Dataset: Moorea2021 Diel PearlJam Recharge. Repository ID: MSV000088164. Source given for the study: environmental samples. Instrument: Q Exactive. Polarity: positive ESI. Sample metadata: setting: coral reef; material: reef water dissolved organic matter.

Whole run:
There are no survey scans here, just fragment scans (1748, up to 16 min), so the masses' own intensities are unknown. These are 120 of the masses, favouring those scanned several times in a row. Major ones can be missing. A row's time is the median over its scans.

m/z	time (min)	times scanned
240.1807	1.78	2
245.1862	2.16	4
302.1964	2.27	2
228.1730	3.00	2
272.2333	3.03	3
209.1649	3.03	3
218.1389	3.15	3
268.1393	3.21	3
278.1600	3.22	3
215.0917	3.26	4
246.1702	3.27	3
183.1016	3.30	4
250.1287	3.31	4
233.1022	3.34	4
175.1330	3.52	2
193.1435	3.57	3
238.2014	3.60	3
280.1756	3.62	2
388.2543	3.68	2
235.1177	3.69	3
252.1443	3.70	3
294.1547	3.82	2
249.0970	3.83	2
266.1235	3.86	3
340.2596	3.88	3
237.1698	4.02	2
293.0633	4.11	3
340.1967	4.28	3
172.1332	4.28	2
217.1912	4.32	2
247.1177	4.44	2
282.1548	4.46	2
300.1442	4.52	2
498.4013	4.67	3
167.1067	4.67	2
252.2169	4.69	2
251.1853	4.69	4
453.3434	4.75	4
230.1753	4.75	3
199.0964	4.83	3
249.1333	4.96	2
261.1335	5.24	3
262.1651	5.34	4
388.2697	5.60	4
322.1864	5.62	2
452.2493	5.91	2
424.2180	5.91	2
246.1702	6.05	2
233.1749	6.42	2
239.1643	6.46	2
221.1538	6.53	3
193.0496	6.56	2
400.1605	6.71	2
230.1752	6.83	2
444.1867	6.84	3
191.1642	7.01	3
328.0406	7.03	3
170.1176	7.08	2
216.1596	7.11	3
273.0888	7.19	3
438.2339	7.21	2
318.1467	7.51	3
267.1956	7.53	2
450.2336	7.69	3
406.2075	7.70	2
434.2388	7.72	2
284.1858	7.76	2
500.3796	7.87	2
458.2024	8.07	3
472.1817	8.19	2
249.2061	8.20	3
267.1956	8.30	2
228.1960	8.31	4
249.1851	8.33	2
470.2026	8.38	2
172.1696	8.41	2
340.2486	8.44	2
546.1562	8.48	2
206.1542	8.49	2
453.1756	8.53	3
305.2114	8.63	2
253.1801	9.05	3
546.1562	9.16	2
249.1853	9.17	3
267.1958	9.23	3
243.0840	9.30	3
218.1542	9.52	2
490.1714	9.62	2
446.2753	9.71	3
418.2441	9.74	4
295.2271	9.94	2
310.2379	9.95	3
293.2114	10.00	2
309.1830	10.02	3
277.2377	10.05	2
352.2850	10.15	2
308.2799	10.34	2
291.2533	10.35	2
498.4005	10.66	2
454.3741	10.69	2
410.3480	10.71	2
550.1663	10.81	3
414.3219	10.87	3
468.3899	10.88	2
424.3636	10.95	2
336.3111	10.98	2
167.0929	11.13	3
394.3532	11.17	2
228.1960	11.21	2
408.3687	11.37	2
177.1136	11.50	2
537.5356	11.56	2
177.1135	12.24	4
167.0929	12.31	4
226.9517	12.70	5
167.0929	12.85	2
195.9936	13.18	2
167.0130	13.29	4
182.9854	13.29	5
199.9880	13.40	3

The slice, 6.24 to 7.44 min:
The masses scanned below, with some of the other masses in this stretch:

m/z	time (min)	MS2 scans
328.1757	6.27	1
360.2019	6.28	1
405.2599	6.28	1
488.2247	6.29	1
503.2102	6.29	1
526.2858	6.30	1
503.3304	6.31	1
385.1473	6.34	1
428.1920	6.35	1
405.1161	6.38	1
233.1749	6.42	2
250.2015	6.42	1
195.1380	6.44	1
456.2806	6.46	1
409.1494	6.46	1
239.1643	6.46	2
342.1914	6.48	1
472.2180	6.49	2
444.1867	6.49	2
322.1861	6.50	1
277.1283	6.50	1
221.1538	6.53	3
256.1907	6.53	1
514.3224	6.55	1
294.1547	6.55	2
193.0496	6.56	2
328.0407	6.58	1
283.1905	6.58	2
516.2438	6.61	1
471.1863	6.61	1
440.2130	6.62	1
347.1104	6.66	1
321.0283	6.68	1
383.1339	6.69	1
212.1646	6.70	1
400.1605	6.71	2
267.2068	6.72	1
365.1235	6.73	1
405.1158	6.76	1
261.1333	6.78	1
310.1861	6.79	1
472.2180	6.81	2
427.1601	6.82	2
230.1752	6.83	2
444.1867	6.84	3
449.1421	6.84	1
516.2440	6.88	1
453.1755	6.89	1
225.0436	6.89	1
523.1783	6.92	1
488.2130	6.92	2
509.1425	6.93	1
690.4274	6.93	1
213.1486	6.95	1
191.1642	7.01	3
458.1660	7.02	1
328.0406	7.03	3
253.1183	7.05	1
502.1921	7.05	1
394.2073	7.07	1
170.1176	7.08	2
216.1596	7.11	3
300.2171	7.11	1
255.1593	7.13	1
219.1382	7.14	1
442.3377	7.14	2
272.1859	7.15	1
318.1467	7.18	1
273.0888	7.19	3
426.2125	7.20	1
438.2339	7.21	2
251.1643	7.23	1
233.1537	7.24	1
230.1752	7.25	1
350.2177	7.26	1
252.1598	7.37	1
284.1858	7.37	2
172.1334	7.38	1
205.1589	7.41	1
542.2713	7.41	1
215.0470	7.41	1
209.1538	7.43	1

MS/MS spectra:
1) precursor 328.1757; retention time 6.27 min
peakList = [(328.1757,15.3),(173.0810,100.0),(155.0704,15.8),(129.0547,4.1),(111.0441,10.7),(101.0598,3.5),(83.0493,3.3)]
Composition C16H26NO6+; not identified further.
Peaks: 111.0441 = C6H7O2+; 129.0547 = C6H9O3+ (loss of C10H17NO3); 155.0704 = C8H11O3+ (loss of C8H15NO3); 173.0810 = C8H13O4+ (loss of C8H13NO2); 328.1757 = precursor

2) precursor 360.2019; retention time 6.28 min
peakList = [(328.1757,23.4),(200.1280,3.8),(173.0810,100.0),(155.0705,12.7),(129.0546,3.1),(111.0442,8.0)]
Best ion formula, uncertain: C17H30NO7+.
Peaks: 111.0442 = C6H7O2+; 155.0705 = C8H11O3+; 173.0810 = C8H13O4+ (loss of C9H17NO3); 328.1757 = C16H26NO6+ (loss of CH4O)

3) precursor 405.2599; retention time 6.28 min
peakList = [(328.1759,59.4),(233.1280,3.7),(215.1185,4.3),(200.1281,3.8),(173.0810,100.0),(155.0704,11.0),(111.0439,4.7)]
Best ion formula, uncertain: C19H37N2O7+. This ion alone may not settle the call.
Peaks: 111.0439 = C6H7O2+; 155.0704 = C8H11O3+; 173.0810 = C8H13O4+; 215.1185 = C13H15N2O+; 328.1759 = C16H26NO6+

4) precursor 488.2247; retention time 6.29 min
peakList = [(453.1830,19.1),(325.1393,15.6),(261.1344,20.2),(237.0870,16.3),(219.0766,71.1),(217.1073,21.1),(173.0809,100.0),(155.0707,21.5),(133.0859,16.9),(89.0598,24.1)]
Ranked ion formulas (unconfirmed): C21H34N3O10+, score 0.62. If right, neutral C21H33N3O10, [M+H]+. If C21H34N3O10+: assigned product ions: 325.1393 C15H21N2O6+, 261.1344 C12H21O6+, 237.0870 C11H13N2O4+, 219.0766 C11H11N2O3+, 217.1073 C10H17O5+, 173.0809 C8H13O4+, 155.0707 C8H11O3+, 133.0859 C6H13O3+, 89.0598 C4H9O2+. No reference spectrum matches.

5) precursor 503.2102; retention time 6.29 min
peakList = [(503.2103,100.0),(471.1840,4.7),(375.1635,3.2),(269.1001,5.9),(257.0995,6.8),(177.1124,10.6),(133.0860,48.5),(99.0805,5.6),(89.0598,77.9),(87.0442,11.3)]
Low-mass fragments fit 133.0860 C6H13O3+, 99.0805 C6H11O+, 89.0598 C4H9O2+, 87.0442 C4H7O2+. Commonly read as 133.0860 (polyethylene glycol unit), 89.0598 (polyethylene glycol unit), though other structures fit. No confident formula. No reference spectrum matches.

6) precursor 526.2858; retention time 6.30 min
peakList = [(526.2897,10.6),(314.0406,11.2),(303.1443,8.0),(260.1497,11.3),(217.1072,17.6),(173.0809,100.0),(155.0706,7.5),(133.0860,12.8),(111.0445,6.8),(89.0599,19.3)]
Ranked ion formulas (unconfirmed): C23H44NO12+, score 0.82. If right, neutral C23H40O12, [M+NH4]+. If C23H44NO12+: peaks explained: 303.1443 C14H23O7+, 260.1497 C12H22NO5+, 217.1072 C10H17O5+, 173.0809 C8H13O4+, 155.0706 C8H11O3+, 133.0860 C6H13O3+, 111.0445 C6H7O2+, 89.0599 C4H9O2+. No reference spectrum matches.

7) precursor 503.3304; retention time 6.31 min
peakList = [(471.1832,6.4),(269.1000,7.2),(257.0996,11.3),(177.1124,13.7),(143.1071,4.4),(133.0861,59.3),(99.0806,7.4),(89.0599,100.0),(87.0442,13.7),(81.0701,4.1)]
Low-mass fragments fit 133.0861 C6H13O3+, 99.0806 C6H11O+, 89.0599 C4H9O2+, 87.0442 C4H7O2+. Commonly read as 133.0861 (polyethylene glycol unit), 89.0599 (polyethylene glycol unit), though other structures fit. No confident formula. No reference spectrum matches.

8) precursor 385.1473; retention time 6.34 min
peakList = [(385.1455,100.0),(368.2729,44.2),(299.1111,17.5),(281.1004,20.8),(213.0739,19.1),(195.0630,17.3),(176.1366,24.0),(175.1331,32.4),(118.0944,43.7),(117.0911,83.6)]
[M+Na]+ of C16H26O9; best candidate, uncertain: CC(O)CC(=O)OC(C)CC(=O)OC(C)CC(=O)OC(C)CC(=O)O.
Peaks: 117.0911 = C6H13O2+; 175.1331 = C9H19O3+; 195.0630 = C8H12NaO4+ (loss of C8H14O5); 213.0739 = C8H14NaO5+ (loss of C8H12O4); 281.1004 = C12H18NaO6+ (loss of C4H8O3); 299.1111 = C12H20NaO7+ (loss of C4H6O2); 385.1455 = precursor
Ranked candidates for C16H26O9 [M+Na]+: CC(O)CC(=O)OC(C)CC(=O)OC(C)CC(=O)OC(C)CC(=O)O (56%); CCC(O)C(=O)OC(CC)C(=O)OC(CC)C(=O)OC(CC)C(=O)O (4%); none of these (40%)

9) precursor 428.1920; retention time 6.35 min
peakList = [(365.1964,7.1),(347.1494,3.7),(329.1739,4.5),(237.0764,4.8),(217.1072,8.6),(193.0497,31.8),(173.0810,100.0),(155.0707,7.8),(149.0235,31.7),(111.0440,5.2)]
C20H30NO9+; most likely C20H26O9 as [M+NH4]+. No structure assigned. This scan alone may not settle the call.
Peaks: 111.0440 = C6H7O2+; 149.0235 = C8H5O3+; 155.0707 = C8H11O3+; 173.0810 = C8H13O4+; 193.0497 = C10H9O4+; 217.1072 = C10H17O5+; 237.0764 = C12H13O5+ (loss of C8H17NO4)

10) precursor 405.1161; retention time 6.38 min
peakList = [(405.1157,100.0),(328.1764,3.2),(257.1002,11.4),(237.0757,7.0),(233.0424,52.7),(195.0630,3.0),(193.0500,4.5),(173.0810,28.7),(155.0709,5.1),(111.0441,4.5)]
C18H22NaO9+; most likely C18H22O9 as [M+Na]+. No structure assigned.
Peaks: 111.0441 = C6H7O2+; 155.0709 = C8H11O3+; 173.0810 = C8H13O4+; 193.0500 = C10H9O4+; 195.0630 = C8H12NaO4+; 233.0424 = C10H10NaO5+ (loss of C8H12O4); 237.0757 = C12H13O5+ (loss of C6H9NaO4); 257.1002 = C10H18NaO6+ (loss of C8H4O3); 405.1157 = precursor

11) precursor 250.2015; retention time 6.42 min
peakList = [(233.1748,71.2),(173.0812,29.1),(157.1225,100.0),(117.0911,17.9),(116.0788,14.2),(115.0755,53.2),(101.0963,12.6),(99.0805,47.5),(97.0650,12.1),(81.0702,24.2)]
C12H28NO4+; most likely C12H24O4 as [M+NH4]+. No structure assigned.
Peaks: 81.0702 = C6H9+; 97.0650 = C6H9O+; 99.0805 = C6H11O+; 101.0963 = C6H13O+ (loss of C6H15NO3); 115.0755 = C6H11O2+; 117.0911 = C6H13O2+ (loss of C6H15NO2); 157.1225 = C9H17O2+; 233.1748 = C12H25O4+ (loss of NH3)

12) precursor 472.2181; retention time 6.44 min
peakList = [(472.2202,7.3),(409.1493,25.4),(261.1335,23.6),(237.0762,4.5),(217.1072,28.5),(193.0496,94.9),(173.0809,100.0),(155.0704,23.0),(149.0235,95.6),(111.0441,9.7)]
C22H34NO10+; most likely C22H30O10 as [M+NH4]+. No structure assigned.
Peaks: 111.0441 = C6H7O2+; 149.0235 = C8H5O3+; 155.0704 = C8H11O3+; 173.0809 = C8H13O4+; 193.0496 = C10H9O4+; 217.1072 = C10H17O5+; 237.0762 = C12H13O5+; 261.1335 = C12H21O6+; 409.1493 = C20H25O9+; 472.2202 = precursor

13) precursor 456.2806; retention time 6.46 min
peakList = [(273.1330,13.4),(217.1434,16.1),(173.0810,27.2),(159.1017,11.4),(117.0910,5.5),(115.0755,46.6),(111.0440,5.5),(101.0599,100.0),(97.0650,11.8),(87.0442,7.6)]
Best ion formula, uncertain: C20H42NO10+.
Peaks: 87.0442 = C4H7O2+; 97.0650 = C6H9O+; 101.0599 = C5H9O2+; 111.0440 = C6H7O2+; 115.0755 = C6H11O2+; 117.0910 = C6H13O2+; 159.1017 = C8H15O3+; 173.0810 = C8H13O4+; 217.1434 = C11H21O4+

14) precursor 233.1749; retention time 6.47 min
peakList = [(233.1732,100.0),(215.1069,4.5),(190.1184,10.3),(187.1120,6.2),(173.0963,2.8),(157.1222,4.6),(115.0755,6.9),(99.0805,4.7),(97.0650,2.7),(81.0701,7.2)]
Comes out with scan 11, and together they fit one molecule, C12H24O4, as [M+NH4]+ there and [M+H]+ here. Without that clue: Low-mass fragments fit 157.1222 C9H17O2+, 115.0755 C6H11O2+, 99.0805 C6H11O+. No confident formula. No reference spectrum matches.

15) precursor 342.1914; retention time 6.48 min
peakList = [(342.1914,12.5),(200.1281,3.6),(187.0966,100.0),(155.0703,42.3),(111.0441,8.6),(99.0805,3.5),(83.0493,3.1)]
Composition C17H28NO6+; not identified further.
Peaks: 111.0441 = C6H7O2+; 155.0703 = C8H11O3+ (loss of C9H17NO3); 187.0966 = C9H15O4+ (loss of C8H13NO2); 342.1914 = precursor

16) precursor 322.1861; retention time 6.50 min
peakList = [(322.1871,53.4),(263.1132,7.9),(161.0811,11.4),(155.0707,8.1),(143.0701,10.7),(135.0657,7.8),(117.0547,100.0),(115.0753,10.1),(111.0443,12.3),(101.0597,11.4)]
Best ion formula, uncertain: C14H28NO7+.
Peaks: 101.0597 = C5H9O2+; 111.0443 = C6H7O2+; 115.0753 = C6H11O2+; 117.0547 = C5H9O3+; 135.0657 = C5H11O4+ (loss of C9H17NO3); 143.0701 = C7H11O3+ (loss of C7H17NO4); 155.0707 = C8H11O3+; 161.0811 = C7H13O4+ (loss of C7H15NO3); 263.1132 = C11H19O7+ (loss of C3H9N); 322.1871 = precursor

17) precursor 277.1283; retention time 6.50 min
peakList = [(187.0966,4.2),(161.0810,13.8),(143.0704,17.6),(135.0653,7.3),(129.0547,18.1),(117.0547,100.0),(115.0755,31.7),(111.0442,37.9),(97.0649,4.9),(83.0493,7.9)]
C12H21O7+; most likely C12H20O7 as [M+H]+. No structure assigned.
Peaks: 83.0493 = C5H7O+ (loss of C7H14O6); 97.0649 = C6H9O+ (loss of C6H12O6); 111.0442 = C6H7O2+ (loss of C6H14O5); 115.0755 = C6H11O2+ (loss of C6H10O5); 117.0547 = C5H9O3+ (loss of C7H12O4); 129.0547 = C6H9O3+ (loss of C6H12O4); 135.0653 = C5H11O4+ (loss of C7H10O3); 143.0704 = C7H11O3+ (loss of C5H10O4); 161.0810 = C7H13O4+ (loss of C5H8O3); 187.0966 = C9H15O4+ (loss of C3H6O3)

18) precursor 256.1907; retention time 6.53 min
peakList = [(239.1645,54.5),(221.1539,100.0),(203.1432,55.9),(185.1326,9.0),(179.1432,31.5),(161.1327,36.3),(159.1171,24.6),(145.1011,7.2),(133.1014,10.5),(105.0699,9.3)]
Level 3: related to the [M+NH4]+ ion of Oxandrolone, CC12COC(=O)CC1CCC1C2CCC2(C)C1CCC2(C)O, with -C5H8 (-68.0626 Da). So [M+NH4]+ of C14H22O3. The scaffold is a hypothesis.
Peaks: 105.0699 = C8H9+; 133.1014 = C10H13+; 159.1171 = C12H15+; 161.1327 = C12H17+; 185.1326 = C14H17+; 203.1432 = C14H19O+ (loss of 2 H2O + NH3); 221.1539 = C14H21O2+ (loss of H2O + NH3); 239.1645 = C14H23O3+ (loss of NH3)

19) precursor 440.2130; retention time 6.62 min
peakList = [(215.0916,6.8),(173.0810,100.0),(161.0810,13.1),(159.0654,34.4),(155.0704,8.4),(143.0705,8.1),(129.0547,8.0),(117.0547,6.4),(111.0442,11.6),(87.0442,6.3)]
Ranked ion formulas (unconfirmed): C18H34NO11+, score 0.90. If right, neutral C18H30O11, [M+NH4]+. If C18H34NO11+: fragments: 215.0916 C10H15O5+, 173.0810 C8H13O4+, 161.0810 C7H13O4+, 159.0654 C7H11O4+, 155.0704 C8H11O3+, 143.0705 C7H11O3+, 129.0547 C6H9O3+, 117.0547 C5H9O3+, 111.0442 C6H7O2+, 87.0442 C4H7O2+. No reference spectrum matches.

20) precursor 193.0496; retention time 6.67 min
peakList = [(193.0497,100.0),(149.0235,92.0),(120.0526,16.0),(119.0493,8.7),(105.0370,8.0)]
Composition C10H9O4+; not identified further.
Peaks: 119.0493 = C8H7O+ (loss of C2H2O3); 149.0235 = C8H5O3+ (loss of C2H4O); 193.0497 = precursor

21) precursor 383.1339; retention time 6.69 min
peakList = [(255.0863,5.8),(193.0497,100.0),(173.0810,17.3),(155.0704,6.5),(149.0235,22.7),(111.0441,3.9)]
Composition C18H23O9+; not identified further.
Peaks: 149.0235 = C8H5O3+; 155.0704 = C8H11O3+; 173.0810 = C8H13O4+; 193.0497 = C10H9O4+ (loss of C8H14O5); 255.0863 = C12H15O6+ (loss of C6H8O3)

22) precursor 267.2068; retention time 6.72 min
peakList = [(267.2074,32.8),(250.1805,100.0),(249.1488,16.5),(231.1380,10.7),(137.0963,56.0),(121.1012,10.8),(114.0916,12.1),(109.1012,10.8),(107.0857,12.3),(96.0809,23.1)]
Composition C15H27N2O2+; not identified further.
Peaks: 96.0809 = C6H10N+ (loss of C9H17NO2); 107.0857 = C8H11+ (loss of C7H16N2O2); 109.1012 = C8H13+ (loss of C7H14N2O2); 114.0916 = C6H12NO+ (loss of C9H15NO); 121.1012 = C9H13+ (loss of C6H14N2O2); 137.0963 = C9H13O+ (loss of C6H14N2O); 250.1805 = C15H24NO2+ (loss of NH3); 267.2074 = precursor

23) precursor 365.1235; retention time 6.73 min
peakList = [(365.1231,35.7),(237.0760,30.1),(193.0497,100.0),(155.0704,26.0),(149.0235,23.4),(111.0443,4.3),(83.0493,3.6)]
Composition C18H21O8+; not identified further.
Peaks: 111.0443 = C6H7O2+; 149.0235 = C8H5O3+; 155.0704 = C8H11O3+; 193.0497 = C10H9O4+ (loss of C8H12O4); 237.0760 = C12H13O5+ (loss of C6H8O3); 365.1231 = precursor

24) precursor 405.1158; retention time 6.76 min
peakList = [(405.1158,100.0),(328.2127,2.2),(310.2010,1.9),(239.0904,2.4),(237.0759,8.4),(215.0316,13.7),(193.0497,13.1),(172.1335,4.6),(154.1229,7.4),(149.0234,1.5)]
C18H22NaO9+; most likely C18H22O9 as [M+Na]+. No structure assigned. This ion alone may not settle the call.
Peaks: 149.0234 = C8H5O3+; 193.0497 = C10H9O4+; 215.0316 = C10H8NaO4+ (loss of C8H14O5); 237.0759 = C12H13O5+ (loss of C6H9NaO4); 405.1158 = precursor

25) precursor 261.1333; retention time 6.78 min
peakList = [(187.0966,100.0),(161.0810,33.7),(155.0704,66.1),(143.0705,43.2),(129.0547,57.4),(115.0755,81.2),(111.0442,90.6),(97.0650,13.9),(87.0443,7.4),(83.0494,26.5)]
C12H21O6+; most likely C12H20O6 as [M+H]+. No structure assigned.
Peaks: 83.0494 = C5H7O+ (loss of C7H14O5); 87.0443 = C4H7O2+ (loss of C8H14O4); 97.0650 = C6H9O+ (loss of C6H12O5); 111.0442 = C6H7O2+ (loss of C6H14O4); 115.0755 = C6H11O2+ (loss of C6H10O4); 129.0547 = C6H9O3+ (loss of C6H12O3); 143.0705 = C7H11O3+ (loss of C5H10O3); 155.0704 = C8H11O3+ (loss of C4H10O3); 161.0810 = C7H13O4+ (loss of C5H8O2); 187.0966 = C9H15O4+ (loss of C3H6O2)

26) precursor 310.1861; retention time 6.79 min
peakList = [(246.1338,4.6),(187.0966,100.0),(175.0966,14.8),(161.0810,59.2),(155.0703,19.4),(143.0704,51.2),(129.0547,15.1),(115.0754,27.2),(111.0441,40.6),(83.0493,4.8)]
Best ion formula, uncertain: C13H28NO7+.
Peaks: 83.0493 = C5H7O+; 111.0441 = C6H7O2+; 115.0754 = C6H11O2+ (loss of C7H17NO5); 129.0547 = C6H9O3+; 143.0704 = C7H11O3+; 155.0703 = C8H11O3+; 161.0810 = C7H13O4+ (loss of C6H15NO3); 175.0966 = C8H15O4+ (loss of C5H13NO3); 246.1338 = C11H20NO5+

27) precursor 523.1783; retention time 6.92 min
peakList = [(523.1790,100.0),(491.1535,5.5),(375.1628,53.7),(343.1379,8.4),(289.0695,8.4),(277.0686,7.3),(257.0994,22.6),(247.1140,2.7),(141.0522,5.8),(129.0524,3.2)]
Neutral losses: CH4O to 491.1535. Ranked ion formulas (unconfirmed): C23H32NaO12+, score 0.48. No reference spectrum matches.

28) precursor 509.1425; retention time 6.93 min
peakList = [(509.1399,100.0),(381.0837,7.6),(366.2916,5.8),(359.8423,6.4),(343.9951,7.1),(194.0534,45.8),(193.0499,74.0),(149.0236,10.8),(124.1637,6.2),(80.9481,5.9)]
Best ion formula, uncertain: C22H30KO11+. This ion alone may not settle the call.
Peaks: 149.0236 = C8H5O3+; 193.0499 = C10H9O4+; 509.1399 = precursor

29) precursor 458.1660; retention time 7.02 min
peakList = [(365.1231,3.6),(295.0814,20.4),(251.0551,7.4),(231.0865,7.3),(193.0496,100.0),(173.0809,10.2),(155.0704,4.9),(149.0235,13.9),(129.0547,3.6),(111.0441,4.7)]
C20H28NO11+; most likely C20H24O11 as [M+NH4]+. No structure assigned.
Peaks: 111.0441 = C6H7O2+; 149.0235 = C8H5O3+; 155.0704 = C8H11O3+; 173.0809 = C8H13O4+; 193.0496 = C10H9O4+; 231.0865 = C10H15O6+; 251.0551 = C12H11O6+; 295.0814 = C14H15O7+ (loss of C6H13NO4)

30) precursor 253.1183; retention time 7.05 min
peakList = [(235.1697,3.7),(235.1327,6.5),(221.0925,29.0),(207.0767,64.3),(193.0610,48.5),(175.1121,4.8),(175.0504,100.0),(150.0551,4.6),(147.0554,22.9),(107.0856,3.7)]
C12H17N2O4+; most likely C12H16N2O4 as [M+H]+. No structure assigned. Likely class: Benzene and substituted derivatives.
Peaks: 147.0554 = C8H7N2O+ (loss of C4H10O3); 150.0551 = C8H8NO2+ (loss of C4H9NO2); 175.0504 = C9H7N2O2+; 193.0610 = C9H9N2O3+ (loss of C3H8O); 207.0767 = C10H11N2O3+ (loss of C2H6O); 221.0925 = C11H13N2O3+ (loss of CH4O)

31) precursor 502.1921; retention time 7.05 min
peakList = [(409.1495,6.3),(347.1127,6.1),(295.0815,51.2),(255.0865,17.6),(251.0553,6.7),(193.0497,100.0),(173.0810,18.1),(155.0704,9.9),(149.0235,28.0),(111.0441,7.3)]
C22H32NO12+; most likely C22H28O12 as [M+NH4]+. No structure assigned. Likely class: Carboxylic acids and derivatives.
Peaks: 111.0441 = C6H7O2+; 149.0235 = C8H5O3+; 155.0704 = C8H11O3+; 173.0810 = C8H13O4+; 193.0497 = C10H9O4+; 251.0553 = C12H11O6+; 255.0865 = C12H15O6+; 295.0815 = C14H15O7+; 409.1495 = C20H25O9+ (loss of C2H7NO3)

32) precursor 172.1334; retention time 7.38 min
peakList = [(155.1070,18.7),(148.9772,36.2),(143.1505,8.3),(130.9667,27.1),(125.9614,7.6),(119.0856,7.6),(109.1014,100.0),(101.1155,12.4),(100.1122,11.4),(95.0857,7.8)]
C9H18NO2+; most likely C9H14O2 as [M+NH4]+. No structure assigned.
Peaks: 95.0857 = C7H11+ (loss of C2H7NO2); 109.1014 = C8H13+ (loss of CH5NO2); 119.0856 = C9H11+ (loss of 2 H2O + NH3); 155.1070 = C9H15O2+ (loss of NH3)

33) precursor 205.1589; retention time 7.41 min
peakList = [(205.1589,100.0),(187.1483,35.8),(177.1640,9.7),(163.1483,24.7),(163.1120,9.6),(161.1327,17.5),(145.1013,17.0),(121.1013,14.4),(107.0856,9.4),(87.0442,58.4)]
Composition C14H21O+; not identified further.
Peaks: 107.0856 = C8H11+ (loss of C6H10O); 121.1013 = C9H13+ (loss of C5H8O); 145.1013 = C11H13+ (loss of C3H8O); 161.1327 = C12H17+ (loss of C2H4O); 163.1120 = C11H15O+ (loss of C3H6); 163.1483 = C12H19+ (loss of C2H2O); 177.1640 = C13H21+ (loss of CO); 187.1483 = C14H19+ (loss of H2O); 205.1589 = precursor

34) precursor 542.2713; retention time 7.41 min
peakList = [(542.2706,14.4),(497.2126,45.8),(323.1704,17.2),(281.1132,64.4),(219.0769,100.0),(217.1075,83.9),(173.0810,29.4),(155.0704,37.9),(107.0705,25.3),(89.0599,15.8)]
Neutral losses: C2H7N to 497.2126. Low-mass fragments fit 173.0810 C8H13O4+, 155.0704 C8H11O3+, 107.0705 C4H11O3+, 89.0599 C4H9O2+. Commonly read as 89.0599 (polyethylene glycol unit), though other structures fit. Ranked ion formulas (unconfirmed): C25H40N3O10+, score 0.26. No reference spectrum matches.

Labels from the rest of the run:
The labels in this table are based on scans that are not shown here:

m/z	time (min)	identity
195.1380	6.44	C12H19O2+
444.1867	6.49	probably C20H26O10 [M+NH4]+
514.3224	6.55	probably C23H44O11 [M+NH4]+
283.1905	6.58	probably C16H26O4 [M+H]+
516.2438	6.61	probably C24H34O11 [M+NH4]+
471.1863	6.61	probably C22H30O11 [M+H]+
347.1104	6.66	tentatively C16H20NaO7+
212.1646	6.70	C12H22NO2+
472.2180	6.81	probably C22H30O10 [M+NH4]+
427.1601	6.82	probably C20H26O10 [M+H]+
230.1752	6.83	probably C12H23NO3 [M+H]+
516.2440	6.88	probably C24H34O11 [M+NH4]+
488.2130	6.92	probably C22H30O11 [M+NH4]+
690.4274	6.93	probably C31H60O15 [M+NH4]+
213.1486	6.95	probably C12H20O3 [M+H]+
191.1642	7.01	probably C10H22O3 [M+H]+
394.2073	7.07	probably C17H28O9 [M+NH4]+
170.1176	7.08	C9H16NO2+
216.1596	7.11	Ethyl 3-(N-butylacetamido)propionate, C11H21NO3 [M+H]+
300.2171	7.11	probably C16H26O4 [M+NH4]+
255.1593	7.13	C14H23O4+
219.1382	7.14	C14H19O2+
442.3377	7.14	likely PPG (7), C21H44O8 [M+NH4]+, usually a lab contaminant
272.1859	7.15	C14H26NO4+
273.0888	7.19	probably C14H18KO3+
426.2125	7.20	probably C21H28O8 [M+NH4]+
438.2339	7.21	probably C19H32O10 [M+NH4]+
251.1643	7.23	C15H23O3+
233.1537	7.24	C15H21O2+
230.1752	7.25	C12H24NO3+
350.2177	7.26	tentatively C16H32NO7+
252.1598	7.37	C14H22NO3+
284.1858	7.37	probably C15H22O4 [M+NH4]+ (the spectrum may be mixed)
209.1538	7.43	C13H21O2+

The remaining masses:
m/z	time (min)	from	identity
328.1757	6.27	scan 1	C16H26NO6+
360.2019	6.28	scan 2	tentatively C17H30NO7+
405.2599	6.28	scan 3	tentatively C19H37N2O7+
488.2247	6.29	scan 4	unknown
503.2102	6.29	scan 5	unknown
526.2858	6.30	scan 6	unknown
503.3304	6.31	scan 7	unknown
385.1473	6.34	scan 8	tentatively CC(O)CC(=O)OC(C)CC(=O)OC(C)CC(=O)OC(C)CC(=O)O, C16H26O9 [M+Na]+
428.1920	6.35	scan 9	probably C20H26O9 [M+NH4]+
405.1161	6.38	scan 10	probably C18H22O9 [M+Na]+
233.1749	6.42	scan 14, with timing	probably [M+H]+ of the molecule that gives 250.2015 (C12H24O4)
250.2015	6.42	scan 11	probably C12H24O4 [M+NH4]+
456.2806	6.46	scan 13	tentatively C20H42NO10+
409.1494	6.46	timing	probably [M+H-H2O]+ of the molecule that gives 444.1867 (C20H26O10)
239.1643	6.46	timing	probably [M+H]+ of the molecule that gives 256.1907 (C14H22O3)
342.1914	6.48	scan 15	C17H28NO6+
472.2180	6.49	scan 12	probably C22H30O10 [M+NH4]+
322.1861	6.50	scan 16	tentatively C14H28NO7+
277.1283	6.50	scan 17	probably C12H20O7 [M+H]+
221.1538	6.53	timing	probably [M+H-H2O]+ of the molecule that gives 256.1907 (C14H22O3)
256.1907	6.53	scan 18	probably C14H22O3 [M+NH4]+
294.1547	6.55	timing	probably [M+NH4]+ of the molecule that gives 277.1283 (C12H20O7)
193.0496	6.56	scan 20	C10H9O4+
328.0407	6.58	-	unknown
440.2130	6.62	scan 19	unknown
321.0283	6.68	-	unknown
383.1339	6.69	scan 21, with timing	probably [M+H]+ of the molecule that gives 405.1158 (C18H22O9)
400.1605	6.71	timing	probably [M+NH4]+ of the molecule that gives 405.1158 (C18H22O9)
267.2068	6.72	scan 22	C15H27N2O2+
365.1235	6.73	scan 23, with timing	probably [M+H-H2O]+ of the molecule that gives 405.1158 (C18H22O9)
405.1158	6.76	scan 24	probably C18H22O9 [M+Na]+
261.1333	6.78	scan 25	probably C12H20O6 [M+H]+
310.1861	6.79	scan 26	tentatively C13H28NO7+
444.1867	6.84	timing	probably [M+NH4]+ of the molecule that gives 427.1601 (C20H26O10)
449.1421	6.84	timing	probably [M+Na]+ of the molecule that gives 427.1601 (C20H26O10)
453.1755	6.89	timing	probably [M+H-H2O]+ of the molecule that gives 488.2130 (C22H30O11)
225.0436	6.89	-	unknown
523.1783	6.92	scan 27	unknown
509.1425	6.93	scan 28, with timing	probably [M+K]+ of the molecule that gives 488.2130 (C22H30O11)
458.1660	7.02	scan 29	probably C20H24O11 [M+NH4]+
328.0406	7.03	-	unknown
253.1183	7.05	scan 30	probably C12H16N2O4 [M+H]+
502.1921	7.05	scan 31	probably C22H28O12 [M+NH4]+
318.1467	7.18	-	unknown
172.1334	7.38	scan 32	probably C9H14O2 [M+NH4]+
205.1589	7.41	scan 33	C14H21O+
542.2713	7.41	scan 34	unknown
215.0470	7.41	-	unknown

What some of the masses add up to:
- At 6.42 min, 2 masses probably come from one molecule, C12H24O4: 250.2015 [M+NH4]+ and 233.1749 [M+H]+.
- At 6.49 min, 2 masses probably come from one molecule, C20H26O10: 444.1867 [M+NH4]+ and 409.1494 [M+H-H2O]+.
- At 6.50 min, 2 masses probably come from one molecule, C12H20O7: 277.1283 [M+H]+ and 294.1547 [M+NH4]+.
- At 6.53 min, 3 masses probably come from one molecule, C14H22O3: 256.1907 [M+NH4]+, 239.1643 [M+H]+ and 221.1538 [M+H-H2O]+.
- At 6.76 min, 4 masses probably come from one molecule, C18H22O9: 405.1158 [M+Na]+, 383.1339 [M+H]+, 400.1605 [M+NH4]+ and 365.1235 [M+H-H2O]+.
- At 6.82 min, 3 masses probably come from one molecule, C20H26O10: 427.1601 [M+H]+, 449.1421 [M+Na]+ and 444.1867 [M+NH4]+.
- At 6.92 min, 3 masses probably come from one molecule, C22H30O11: 488.2130 [M+NH4]+, 509.1425 [M+K]+ and 453.1755 [M+H-H2O]+.